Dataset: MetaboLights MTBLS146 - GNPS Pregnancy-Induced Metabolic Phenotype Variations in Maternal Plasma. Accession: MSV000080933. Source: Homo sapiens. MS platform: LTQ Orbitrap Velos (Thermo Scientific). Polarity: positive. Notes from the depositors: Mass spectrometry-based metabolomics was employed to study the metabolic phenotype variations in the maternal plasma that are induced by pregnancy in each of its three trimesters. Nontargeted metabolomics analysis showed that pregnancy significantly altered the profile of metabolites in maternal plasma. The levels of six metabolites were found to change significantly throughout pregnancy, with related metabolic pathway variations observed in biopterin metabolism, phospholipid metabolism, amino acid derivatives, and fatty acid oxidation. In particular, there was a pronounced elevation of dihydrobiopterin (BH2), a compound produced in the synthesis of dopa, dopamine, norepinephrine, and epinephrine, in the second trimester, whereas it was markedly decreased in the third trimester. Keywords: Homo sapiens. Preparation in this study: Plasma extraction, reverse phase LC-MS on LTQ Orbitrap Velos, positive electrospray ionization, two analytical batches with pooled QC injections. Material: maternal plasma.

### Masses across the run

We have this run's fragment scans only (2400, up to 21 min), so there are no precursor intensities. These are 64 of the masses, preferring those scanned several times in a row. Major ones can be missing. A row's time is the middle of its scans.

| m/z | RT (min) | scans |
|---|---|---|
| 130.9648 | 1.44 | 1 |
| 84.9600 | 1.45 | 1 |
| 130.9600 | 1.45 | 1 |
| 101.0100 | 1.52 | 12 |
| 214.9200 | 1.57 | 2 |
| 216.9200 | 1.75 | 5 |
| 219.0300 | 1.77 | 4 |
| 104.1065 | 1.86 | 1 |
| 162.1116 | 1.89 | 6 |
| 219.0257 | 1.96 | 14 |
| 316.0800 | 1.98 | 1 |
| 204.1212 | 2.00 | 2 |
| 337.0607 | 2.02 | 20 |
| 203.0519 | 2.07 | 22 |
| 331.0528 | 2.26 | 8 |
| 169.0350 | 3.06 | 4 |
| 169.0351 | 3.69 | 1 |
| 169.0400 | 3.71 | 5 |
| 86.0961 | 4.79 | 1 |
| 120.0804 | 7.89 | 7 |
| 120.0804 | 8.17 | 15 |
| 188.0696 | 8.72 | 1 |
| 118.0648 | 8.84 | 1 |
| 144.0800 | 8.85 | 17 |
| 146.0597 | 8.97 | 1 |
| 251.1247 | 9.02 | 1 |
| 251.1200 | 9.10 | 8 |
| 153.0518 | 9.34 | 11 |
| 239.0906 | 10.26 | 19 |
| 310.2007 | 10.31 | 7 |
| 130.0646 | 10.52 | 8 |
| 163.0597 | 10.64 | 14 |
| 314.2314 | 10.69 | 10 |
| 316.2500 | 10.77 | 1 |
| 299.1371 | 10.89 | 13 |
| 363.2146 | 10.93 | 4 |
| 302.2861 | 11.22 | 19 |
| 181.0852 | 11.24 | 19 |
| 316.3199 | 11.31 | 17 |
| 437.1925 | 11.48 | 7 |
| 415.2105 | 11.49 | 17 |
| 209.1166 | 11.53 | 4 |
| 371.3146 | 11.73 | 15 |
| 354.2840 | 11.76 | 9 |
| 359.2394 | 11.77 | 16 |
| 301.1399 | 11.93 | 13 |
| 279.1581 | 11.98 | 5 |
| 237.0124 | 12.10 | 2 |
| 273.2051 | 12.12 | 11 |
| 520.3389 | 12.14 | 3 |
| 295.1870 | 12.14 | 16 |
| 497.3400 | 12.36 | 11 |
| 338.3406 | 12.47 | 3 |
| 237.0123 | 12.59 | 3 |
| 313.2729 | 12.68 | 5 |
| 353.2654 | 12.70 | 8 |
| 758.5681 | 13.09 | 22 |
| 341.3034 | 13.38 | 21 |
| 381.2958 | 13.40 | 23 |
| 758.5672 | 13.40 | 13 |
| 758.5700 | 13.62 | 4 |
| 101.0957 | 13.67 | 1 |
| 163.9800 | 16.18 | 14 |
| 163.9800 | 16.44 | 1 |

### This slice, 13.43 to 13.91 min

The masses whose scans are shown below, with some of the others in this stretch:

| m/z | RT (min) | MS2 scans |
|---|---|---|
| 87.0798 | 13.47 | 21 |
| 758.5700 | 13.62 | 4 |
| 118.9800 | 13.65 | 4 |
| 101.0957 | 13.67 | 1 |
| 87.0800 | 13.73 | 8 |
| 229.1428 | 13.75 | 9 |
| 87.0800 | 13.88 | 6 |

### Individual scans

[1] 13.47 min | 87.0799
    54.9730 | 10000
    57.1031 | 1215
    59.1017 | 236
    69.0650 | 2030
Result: Tentative composition C5H11O+. This scan alone may not settle the call. Much of the strong signal is not assigned to this ion.

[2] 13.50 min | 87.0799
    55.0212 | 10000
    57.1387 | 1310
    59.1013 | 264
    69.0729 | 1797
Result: Tentative composition C5H11O+. This scan alone may not settle the call. Much of the strong signal is not assigned to this ion.

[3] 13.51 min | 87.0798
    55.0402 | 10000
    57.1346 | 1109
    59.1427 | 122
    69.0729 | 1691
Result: Composition C5H11O+; not identified further. This scan alone may not settle the call. Much of the strong signal is not assigned to this ion.

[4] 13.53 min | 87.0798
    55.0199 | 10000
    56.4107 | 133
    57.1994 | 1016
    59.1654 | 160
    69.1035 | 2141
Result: Tentative composition C5H11O+. This scan alone may not settle the call. Much of the strong signal is not assigned to this ion.

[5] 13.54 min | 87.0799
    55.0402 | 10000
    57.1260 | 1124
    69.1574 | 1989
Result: Composition C5H11O+; not identified further. This scan alone may not settle the call. Much of the strong signal is not assigned to this ion.

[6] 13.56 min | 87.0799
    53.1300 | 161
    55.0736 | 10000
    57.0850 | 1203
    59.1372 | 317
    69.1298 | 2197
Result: Tentative composition C5H11O+. This scan alone may not settle the call. Much of the strong signal is not assigned to this ion.

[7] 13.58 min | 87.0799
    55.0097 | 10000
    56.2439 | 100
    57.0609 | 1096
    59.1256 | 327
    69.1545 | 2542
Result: Tentative composition C5H11O+. This scan alone may not settle the call. Much of the strong signal is not assigned to this ion.

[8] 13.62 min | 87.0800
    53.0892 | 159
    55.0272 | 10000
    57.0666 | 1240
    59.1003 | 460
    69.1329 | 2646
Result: Tentative composition C5H11O+. This scan alone may not settle the call. Much of the strong signal is not assigned to this ion.

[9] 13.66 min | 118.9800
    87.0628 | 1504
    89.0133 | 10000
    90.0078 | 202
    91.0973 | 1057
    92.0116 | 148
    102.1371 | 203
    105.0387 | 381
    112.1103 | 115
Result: Likely inorganic or metal-containing ion. This scan alone may not settle the call.

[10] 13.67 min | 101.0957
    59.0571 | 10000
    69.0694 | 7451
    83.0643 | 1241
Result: Tentative composition C6H13O+. Much of the strong signal is not assigned to this ion.

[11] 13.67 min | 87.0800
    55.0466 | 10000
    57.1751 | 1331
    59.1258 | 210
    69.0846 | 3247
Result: Tentative composition C5H11O+. This scan alone may not settle the call. Much of the strong signal is not assigned to this ion.

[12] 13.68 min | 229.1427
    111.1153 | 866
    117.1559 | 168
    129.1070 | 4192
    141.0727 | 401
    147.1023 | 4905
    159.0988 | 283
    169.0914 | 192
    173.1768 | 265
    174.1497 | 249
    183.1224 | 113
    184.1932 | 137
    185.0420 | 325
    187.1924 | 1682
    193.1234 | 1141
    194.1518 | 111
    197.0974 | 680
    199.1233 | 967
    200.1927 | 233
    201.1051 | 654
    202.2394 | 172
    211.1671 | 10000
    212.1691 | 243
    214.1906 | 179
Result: Tentative composition C12H21O4+. This scan alone may not settle the call. Much of the strong signal is not assigned to this ion.

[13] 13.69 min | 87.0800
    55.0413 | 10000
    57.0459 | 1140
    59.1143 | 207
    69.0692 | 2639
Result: Composition C5H11O+; not identified further. This scan alone may not settle the call. Much of the strong signal is not assigned to this ion.

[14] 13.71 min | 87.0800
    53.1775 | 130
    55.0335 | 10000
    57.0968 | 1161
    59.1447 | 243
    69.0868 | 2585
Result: Tentative composition C5H11O+. This scan alone may not settle the call. Much of the strong signal is not assigned to this ion.

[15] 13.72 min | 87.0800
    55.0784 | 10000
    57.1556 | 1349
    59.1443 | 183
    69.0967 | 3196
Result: Tentative composition C5H11O+. This scan alone may not settle the call. Much of the strong signal is not assigned to this ion.

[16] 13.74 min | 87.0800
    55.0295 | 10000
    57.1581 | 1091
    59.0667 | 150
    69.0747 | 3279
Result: Tentative composition C5H11O+. This scan alone may not settle the call. Much of the strong signal is not assigned to this ion.

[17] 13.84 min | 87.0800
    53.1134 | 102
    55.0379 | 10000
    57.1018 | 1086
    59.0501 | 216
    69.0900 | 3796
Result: Composition C5H11O+; not identified further. This scan alone may not settle the call. Much of the strong signal is not assigned to this ion.

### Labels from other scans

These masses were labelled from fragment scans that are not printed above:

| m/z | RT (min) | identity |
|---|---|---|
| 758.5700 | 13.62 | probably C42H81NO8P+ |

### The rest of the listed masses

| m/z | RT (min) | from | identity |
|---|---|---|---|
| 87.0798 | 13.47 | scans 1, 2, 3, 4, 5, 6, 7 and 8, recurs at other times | tentatively C5H11O+ (the spectrum may be mixed) (perhaps background, or a peak's tail) |
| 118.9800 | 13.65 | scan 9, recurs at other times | probably an inorganic or metal-containing ion (perhaps background, or a peak's tail) |
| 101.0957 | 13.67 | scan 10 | tentatively C6H13O+ (the spectrum may be mixed) |
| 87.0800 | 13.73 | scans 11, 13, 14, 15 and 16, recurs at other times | tentatively C5H11O+ (the spectrum may be mixed) (perhaps background, or a peak's tail) |
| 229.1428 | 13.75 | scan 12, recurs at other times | tentatively C12H21O4+ (the spectrum may be mixed) (perhaps background, or a peak's tail) |
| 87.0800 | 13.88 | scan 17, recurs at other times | probably C5H11O+ (the spectrum may be mixed) (perhaps background, or a peak's tail) |